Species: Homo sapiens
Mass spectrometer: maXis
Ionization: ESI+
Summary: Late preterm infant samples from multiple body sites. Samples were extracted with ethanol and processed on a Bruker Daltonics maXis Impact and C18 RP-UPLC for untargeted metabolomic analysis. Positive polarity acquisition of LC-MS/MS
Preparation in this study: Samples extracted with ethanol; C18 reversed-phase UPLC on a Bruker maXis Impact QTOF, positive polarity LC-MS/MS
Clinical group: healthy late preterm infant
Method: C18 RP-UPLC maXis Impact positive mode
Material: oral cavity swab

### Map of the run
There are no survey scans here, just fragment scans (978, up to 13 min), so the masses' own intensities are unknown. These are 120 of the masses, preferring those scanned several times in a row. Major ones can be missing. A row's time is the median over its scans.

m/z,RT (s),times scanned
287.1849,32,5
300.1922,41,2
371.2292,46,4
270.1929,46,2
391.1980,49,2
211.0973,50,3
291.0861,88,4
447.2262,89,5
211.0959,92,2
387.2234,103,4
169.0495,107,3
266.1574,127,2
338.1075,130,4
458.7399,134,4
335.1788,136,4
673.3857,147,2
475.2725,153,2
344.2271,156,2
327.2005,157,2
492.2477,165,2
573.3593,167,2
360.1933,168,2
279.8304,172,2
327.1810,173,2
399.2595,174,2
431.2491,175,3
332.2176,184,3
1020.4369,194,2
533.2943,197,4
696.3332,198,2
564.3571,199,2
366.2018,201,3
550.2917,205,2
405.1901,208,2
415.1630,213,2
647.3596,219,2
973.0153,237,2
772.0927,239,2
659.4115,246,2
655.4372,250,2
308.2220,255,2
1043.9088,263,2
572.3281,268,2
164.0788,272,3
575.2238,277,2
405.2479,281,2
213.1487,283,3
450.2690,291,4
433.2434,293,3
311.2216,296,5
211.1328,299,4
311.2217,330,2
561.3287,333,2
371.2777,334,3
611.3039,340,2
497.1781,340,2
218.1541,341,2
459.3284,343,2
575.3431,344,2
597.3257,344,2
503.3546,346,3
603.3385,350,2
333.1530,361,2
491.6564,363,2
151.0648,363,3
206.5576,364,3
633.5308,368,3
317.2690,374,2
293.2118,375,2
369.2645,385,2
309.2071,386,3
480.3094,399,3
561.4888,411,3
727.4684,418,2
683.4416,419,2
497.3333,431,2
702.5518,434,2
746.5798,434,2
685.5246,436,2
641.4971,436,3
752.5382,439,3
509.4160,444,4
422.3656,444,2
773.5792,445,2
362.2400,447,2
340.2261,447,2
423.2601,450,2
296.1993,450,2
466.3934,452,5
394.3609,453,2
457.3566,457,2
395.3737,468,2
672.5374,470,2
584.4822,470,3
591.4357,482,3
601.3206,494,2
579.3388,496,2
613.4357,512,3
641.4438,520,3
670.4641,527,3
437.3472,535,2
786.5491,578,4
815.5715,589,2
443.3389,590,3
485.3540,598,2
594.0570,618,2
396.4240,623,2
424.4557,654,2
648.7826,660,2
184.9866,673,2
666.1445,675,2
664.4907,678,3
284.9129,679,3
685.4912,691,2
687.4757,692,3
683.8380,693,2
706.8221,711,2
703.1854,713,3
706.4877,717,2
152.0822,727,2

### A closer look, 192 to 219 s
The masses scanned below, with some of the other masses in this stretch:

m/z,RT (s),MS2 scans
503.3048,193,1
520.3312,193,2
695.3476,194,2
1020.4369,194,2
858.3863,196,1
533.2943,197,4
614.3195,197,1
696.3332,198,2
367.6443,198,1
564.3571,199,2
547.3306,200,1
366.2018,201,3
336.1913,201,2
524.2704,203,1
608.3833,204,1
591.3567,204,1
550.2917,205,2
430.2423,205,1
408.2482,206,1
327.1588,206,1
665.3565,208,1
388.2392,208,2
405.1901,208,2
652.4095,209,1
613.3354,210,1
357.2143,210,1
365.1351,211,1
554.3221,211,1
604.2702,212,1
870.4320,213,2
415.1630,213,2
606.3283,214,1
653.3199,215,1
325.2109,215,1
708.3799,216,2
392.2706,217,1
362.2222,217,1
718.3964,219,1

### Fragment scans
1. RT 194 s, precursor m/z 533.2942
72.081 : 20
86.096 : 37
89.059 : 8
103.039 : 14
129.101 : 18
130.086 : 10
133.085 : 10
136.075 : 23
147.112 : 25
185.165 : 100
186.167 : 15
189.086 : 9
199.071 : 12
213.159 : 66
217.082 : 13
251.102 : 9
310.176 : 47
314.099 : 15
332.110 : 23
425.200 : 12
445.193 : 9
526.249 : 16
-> Small ions: 103.039 C4H7O3+, 89.059 C4H9O2+, 86.096 C5H12N+, 72.081 C4H10N+. Often a marker: 86.096 (leucine or isoleucine immonium); isomers are possible.

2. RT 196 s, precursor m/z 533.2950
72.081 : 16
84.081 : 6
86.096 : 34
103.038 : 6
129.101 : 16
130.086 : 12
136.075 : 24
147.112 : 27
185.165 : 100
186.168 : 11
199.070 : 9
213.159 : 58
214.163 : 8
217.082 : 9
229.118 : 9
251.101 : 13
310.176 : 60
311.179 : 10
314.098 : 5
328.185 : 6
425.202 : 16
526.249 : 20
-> Small ions: 103.038 C4H7O3+, 86.096 C5H12N+, 84.081 C5H10N+, 72.081 C4H10N+. Often a marker: 86.096 (leucine or isoleucine immonium); isomers are possible.

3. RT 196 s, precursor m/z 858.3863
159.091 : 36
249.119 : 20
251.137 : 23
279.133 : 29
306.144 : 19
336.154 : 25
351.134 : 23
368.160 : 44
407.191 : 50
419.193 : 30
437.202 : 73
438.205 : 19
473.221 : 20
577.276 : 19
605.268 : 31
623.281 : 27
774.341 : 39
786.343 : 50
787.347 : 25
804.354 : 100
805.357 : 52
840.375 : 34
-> Neutral losses: H2O to 840.375, 3 H2O to 804.354.

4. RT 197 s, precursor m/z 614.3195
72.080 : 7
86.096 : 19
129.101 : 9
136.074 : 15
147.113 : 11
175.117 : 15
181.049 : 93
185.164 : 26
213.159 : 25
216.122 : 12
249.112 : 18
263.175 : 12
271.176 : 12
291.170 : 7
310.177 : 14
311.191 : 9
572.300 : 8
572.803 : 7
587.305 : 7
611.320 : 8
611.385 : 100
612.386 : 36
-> Small ions: 86.096 C5H12N+, 72.080 C4H10N+. Often a marker: 86.096 (leucine or isoleucine immonium); isomers are possible.

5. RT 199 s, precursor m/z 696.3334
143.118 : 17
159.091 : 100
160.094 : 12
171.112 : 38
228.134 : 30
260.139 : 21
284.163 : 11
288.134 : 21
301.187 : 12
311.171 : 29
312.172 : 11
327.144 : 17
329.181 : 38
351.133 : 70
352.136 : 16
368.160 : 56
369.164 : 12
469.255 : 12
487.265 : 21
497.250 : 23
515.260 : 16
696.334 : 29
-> Tentatively CC(NC(=O)C(N)C(C)C)C(=O)NCC(=O)NC(C(=O)NC(Cc1c[nH]c2ccccc12)C(=O)NC(Cc1ccc(O)cc1)C(=O)O)C(C)O or a related isomer (C34H45N7O9, [M+H]+). Estimated probability 0.52.
Possible structures for C34H45N7O9 [M+H]+ (probability): CC(NC(=O)C(N)C(C)C)C(=O)NCC(=O)NC(C(=O)NC(Cc1c[nH]c2ccccc12)C(=O)NC(Cc1ccc(O)cc1)C(=O)O)C(C)O: 41%; other: 59%
Annotated peaks: 143.118 C7H15N2O+; 159.091 C10H11N2+; 171.112 C8H15N2O2+; 228.134 C10H18N3O3+; 260.139 C14H18N3O2+; 288.134 C15H18N3O3+; 301.187 C13H25N4O4+; 696.334 precursor

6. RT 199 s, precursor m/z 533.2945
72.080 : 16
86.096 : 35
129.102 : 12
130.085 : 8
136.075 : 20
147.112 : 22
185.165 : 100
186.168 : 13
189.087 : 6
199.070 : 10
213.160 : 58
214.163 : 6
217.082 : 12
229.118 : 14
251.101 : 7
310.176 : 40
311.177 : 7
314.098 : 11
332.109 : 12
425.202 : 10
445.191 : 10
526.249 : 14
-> Tentative composition C26H46NO8S+. What was isolated is the M+1 isotope of that ion.

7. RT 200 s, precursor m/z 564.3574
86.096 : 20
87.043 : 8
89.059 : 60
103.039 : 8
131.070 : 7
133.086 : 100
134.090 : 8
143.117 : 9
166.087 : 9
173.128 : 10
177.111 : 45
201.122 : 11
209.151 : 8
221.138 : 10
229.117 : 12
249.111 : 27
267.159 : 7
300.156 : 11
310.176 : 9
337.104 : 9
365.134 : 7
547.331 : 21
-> [M+NH4]+ of C24H50O13, probably dodecaethylene glycol, OCCOCCOCCOCCOCCOCCOCCOCCOCCOCCOCCOCCO. Estimated probability 0.89. Class: Organooxygen compounds.
Possible structures for C24H50O13 [M+NH4]+ (probability): dodecaethylene glycol, OCCOCCOCCOCCOCCOCCOCCOCCOCCOCCOCCOCCO: 89%; other: 11%
Annotated peaks: 87.043 C4H7O2+; 89.059 C4H9O2+; 103.039 C4H7O3+; 131.070 C6H11O3+; 133.086 C6H13O3+; 166.087 C9H12NO2+; 177.111 C8H17O4+; 221.138 C10H21O5+; 249.111 C14H17O4+; 267.159 C15H23O4+; 547.331 C24H51O13+ (NH3 lost)

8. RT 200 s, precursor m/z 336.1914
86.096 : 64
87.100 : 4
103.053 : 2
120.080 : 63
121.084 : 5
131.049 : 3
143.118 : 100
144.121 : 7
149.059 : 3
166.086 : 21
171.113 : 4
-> Tentatively Gly-Leu-Phe, CC(C)CC(NC(=O)CN)C(=O)NC(Cc1ccccc1)C(=O)O or a related isomer (C17H25N3O4, [M+H]+). Estimated probability 0.52.
Possible structures for C17H25N3O4 [M+H]+ (probability): Gly-Leu-Phe, CC(C)CC(NC(=O)CN)C(=O)NC(Cc1ccccc1)C(=O)O: 29%; Gly-Ile-Phe, CCC(C)C(NC(=O)CN)C(=O)NC(Cc1ccccc1)C(=O)O: 3%; other: 68%
Annotated peaks: 86.096 C5H12N+; 120.080 C8H10N+; 143.118 C7H15N2O+ (C10H11NO3 lost); 166.086 C9H12NO2+ (C8H14N2O2 lost)

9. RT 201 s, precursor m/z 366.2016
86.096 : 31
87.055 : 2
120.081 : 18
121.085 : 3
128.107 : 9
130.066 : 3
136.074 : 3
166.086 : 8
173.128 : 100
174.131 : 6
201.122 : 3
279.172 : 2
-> Tentatively Ser-Leu-Phe, CC(C)CC(NC(=O)C(N)CO)C(=O)NC(Cc1ccccc1)C(=O)O or a related isomer (C18H27N3O5, [M+H]+). Estimated probability 0.53. Class: Polypeptides.
Possible structures for C18H27N3O5 [M+H]+ (probability): Ser-Leu-Phe, CC(C)CC(NC(=O)C(N)CO)C(=O)NC(Cc1ccccc1)C(=O)O: 26%; Ser-Ile-Phe, CCC(C)C(NC(=O)C(N)CO)C(=O)NC(Cc1ccccc1)C(=O)O: 7%; other: 67%
Annotated peaks: 86.096 C5H12N+; 120.081 C8H10N+; 128.107 C7H14NO+; 166.086 C9H12NO2+; 173.128 C8H17N2O2+ (C10H11NO3 lost)

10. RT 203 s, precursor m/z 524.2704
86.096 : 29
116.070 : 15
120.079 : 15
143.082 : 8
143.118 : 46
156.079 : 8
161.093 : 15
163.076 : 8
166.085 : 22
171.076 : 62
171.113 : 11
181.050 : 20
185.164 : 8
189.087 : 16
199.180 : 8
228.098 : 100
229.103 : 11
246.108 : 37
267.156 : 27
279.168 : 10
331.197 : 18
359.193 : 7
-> Small ions: 116.070 C5H10NO2+, 86.096 C5H12N+. Often a marker: 86.096 (leucine or isoleucine immonium); isomers are possible.

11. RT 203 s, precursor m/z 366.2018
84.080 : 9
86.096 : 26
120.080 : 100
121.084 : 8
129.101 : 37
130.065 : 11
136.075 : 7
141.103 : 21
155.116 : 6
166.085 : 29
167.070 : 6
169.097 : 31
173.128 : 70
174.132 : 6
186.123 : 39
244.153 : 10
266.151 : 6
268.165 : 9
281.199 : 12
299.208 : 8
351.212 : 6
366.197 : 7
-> Tentatively Ser-Leu-Phe, CC(C)CC(NC(=O)C(N)CO)C(=O)NC(Cc1ccccc1)C(=O)O or a related isomer (C18H27N3O5, [M+H]+). Estimated probability 0.51.
Possible structures for C18H27N3O5 [M+H]+ (probability): Ser-Leu-Phe, CC(C)CC(NC(=O)C(N)CO)C(=O)NC(Cc1ccccc1)C(=O)O: 16%; Leu-Ser-Phe, CC(C)CC(N)C(=O)NC(CO)C(=O)NC(Cc1ccccc1)C(=O)O: 13%; Ser-Ile-Phe, CCC(C)C(NC(=O)C(N)CO)C(=O)NC(Cc1ccccc1)C(=O)O: 4%; other: 67%
Annotated peaks: 84.080 C5H10N+; 86.096 C5H12N+; 120.080 C8H10N+; 129.101 C6H13N2O+; 130.065 C9H8N+; 136.075 C8H10NO+; 141.103 C7H13N2O+; 166.085 C9H12NO2+; 167.070 C9H11O3+ (C9H17N3O2 lost); 169.097 C8H13N2O2+ (C10H15NO3 lost); 173.128 C8H17N2O2+ (C10H11NO3 lost); 186.123 C8H16N3O2+ (C10H12O3 lost); 244.153 C12H22NO4+ (C6H6N2O lost); 268.165 C13H22N3O3+ (C5H6O2 lost)

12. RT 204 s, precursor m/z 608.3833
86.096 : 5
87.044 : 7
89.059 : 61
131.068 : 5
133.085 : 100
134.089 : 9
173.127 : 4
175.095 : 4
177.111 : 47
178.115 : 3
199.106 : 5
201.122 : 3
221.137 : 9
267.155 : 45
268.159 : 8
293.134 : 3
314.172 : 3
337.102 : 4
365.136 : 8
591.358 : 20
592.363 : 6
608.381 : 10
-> The ion is C26H58NO14+. Estimated probability 1.00. Class: Organooxygen compounds.
Annotated peaks: 87.044 C4H7O2+; 89.059 C4H9O2+; 133.085 C6H13O3+; 175.095 C8H15O4+; 177.111 C8H17O4+; 221.137 C10H21O5+; 591.358 C26H55O14+ (NH3 lost); 608.381 precursor

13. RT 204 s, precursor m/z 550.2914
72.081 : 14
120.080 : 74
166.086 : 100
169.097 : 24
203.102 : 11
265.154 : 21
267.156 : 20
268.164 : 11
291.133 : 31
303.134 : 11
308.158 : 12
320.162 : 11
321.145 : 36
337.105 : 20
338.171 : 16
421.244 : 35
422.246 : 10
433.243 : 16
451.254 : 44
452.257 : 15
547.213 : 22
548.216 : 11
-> Neutral losses: C5H7NO3 to 421.244. Small ions: 72.081 C4H10N+.

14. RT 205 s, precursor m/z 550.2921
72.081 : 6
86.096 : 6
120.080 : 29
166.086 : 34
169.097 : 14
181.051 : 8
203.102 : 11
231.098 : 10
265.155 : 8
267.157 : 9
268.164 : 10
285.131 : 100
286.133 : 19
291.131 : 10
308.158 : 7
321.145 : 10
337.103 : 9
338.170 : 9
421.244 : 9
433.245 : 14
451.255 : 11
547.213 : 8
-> Small ions: 86.096 C5H12N+, 72.081 C4H10N+.

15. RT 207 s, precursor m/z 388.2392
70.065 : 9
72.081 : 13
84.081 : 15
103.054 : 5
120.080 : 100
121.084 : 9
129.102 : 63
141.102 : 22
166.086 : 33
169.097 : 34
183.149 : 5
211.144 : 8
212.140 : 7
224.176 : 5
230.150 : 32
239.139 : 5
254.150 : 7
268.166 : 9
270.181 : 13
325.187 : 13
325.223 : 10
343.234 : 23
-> Small ions: 84.081 C5H10N+, 72.081 C4H10N+, 70.065 C4H8N+.

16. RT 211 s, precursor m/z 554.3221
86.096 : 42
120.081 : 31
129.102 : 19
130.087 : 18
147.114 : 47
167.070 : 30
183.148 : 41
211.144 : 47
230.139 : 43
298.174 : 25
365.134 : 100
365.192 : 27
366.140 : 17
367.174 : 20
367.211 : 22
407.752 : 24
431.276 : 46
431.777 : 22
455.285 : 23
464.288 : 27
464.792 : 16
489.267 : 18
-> Small ions: 120.081 C8H10N+, 86.096 C5H12N+. Often a marker: 120.081 (phenylalanine immonium), 86.096 (leucine or isoleucine immonium); isomers are possible.

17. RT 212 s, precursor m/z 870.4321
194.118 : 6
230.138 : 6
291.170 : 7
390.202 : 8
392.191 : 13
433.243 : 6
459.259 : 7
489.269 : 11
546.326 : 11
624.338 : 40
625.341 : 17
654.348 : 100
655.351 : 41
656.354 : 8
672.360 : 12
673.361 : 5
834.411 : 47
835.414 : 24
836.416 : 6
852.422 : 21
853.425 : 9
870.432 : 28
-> Neutral losses: H2O to 852.422, 2 H2O to 834.411, C12H20O10 to 546.326.

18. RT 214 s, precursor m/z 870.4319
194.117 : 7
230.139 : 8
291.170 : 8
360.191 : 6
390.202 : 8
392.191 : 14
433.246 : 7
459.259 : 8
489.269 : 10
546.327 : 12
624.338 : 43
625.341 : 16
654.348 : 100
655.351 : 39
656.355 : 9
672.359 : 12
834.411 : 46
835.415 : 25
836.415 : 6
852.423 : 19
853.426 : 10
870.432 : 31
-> Neutral losses: H2O to 852.423, 2 H2O to 834.411, C12H20O10 to 546.327.

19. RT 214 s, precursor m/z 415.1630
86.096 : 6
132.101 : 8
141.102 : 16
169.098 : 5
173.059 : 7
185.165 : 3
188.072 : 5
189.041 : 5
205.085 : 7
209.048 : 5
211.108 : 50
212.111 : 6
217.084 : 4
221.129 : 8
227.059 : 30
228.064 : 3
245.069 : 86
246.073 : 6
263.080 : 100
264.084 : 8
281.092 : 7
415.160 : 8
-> Likely metal adduct ion. Estimated probability 0.81.

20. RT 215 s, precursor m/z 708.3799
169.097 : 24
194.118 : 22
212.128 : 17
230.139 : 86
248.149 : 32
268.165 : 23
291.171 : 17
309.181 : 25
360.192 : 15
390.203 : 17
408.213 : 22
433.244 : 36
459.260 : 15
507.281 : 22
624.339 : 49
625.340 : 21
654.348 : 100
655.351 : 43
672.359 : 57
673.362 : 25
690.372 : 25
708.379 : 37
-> Tentative composition C34H54N5O11+. Estimated probability 0.52.
Annotated peaks: 169.097 C8H13N2O2+; 194.118 C11H16NO2+; 212.128 C11H18NO3+; 268.165 C13H22N3O3+; 291.171 C16H23N2O3+; 309.181 C16H25N2O4+; 390.203 C20H28N3O5+; 654.348 C34H48N5O8+ (3 H2O lost); 672.359 C34H50N5O9+ (2 H2O lost); 690.372 C34H52N5O10+ (H2O lost); 708.379 precursor

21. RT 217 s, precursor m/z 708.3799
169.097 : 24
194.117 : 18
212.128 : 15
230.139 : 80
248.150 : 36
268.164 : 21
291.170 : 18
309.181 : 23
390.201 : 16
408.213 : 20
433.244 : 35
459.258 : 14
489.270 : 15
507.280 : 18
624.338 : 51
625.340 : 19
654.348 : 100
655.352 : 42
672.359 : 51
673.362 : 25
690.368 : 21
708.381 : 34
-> Tentative composition C34H54N5O11+. Estimated probability 0.52.
Annotated peaks: 169.097 C8H13N2O2+; 194.117 C11H16NO2+; 212.128 C11H18NO3+; 268.164 C13H22N3O3+; 291.170 C16H23N2O3+; 309.181 C16H25N2O4+; 654.348 C34H48N5O8+ (3 H2O lost); 672.359 C34H50N5O9+ (2 H2O lost); 690.368 C34H52N5O10+ (H2O lost); 708.381 precursor

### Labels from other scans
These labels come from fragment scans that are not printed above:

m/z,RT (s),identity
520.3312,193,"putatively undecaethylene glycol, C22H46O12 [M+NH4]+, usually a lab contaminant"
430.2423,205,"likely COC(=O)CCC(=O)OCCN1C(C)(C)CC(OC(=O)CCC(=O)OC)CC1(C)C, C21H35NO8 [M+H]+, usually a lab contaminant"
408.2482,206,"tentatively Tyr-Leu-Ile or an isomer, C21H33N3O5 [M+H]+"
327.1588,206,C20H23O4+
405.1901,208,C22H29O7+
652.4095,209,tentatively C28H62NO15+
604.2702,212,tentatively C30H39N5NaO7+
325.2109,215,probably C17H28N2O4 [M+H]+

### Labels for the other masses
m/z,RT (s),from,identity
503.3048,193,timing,"probably [M+H]+ of the molecule that gives 520.3312 (putatively undecaethylene glycol), usually a lab contaminant"
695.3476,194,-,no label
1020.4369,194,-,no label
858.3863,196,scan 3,no label
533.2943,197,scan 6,perhaps an isotope peak of C26H46NO8S+
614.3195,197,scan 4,no label
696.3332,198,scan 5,"tentatively CC(NC(=O)C(N)C(C)C)C(=O)NCC(=O)NC(C(=O)NC(Cc1c[nH]c2ccccc12)C(=O)NC(Cc1ccc(O)cc1)C(=O)O)C(C)O or an isomer, C34H45N7O9 [M+H]+"
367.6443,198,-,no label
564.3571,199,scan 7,"likely dodecaethylene glycol, C24H50O13 [M+NH4]+, usually a lab contaminant"
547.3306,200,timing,"probably [M+H]+ of the molecule that gives 564.3571 (likely dodecaethylene glycol), usually a lab contaminant"
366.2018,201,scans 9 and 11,"tentatively Ser-Leu-Phe or an isomer, C18H27N3O5 [M+H]+"
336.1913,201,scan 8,"tentatively Gly-Leu-Phe or an isomer, C17H25N3O4 [M+H]+"
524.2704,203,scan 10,no label
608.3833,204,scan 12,C26H58NO14+
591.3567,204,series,"probably an ethoxylated polymer, in a series with steps of C2H4O"
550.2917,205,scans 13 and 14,no label
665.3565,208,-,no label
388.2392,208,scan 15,no label
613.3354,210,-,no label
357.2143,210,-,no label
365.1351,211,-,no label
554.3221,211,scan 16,no label
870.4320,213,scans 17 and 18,no label
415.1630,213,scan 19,probably a metal adduct ion
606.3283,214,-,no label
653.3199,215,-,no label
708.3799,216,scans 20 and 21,tentatively C34H54N5O11+
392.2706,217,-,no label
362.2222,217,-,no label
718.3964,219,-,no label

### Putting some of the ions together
- At 193 s, 2 masses probably come from one molecule, putatively undecaethylene glycol (C22H46O12), usually a lab contaminant: 520.3312 [M+NH4]+ and 503.3048 [M+H]+.
- At 199 s, 2 masses probably come from one molecule, likely dodecaethylene glycol (C24H50O13), usually a lab contaminant: 564.3571 [M+NH4]+ and 547.3306 [M+H]+.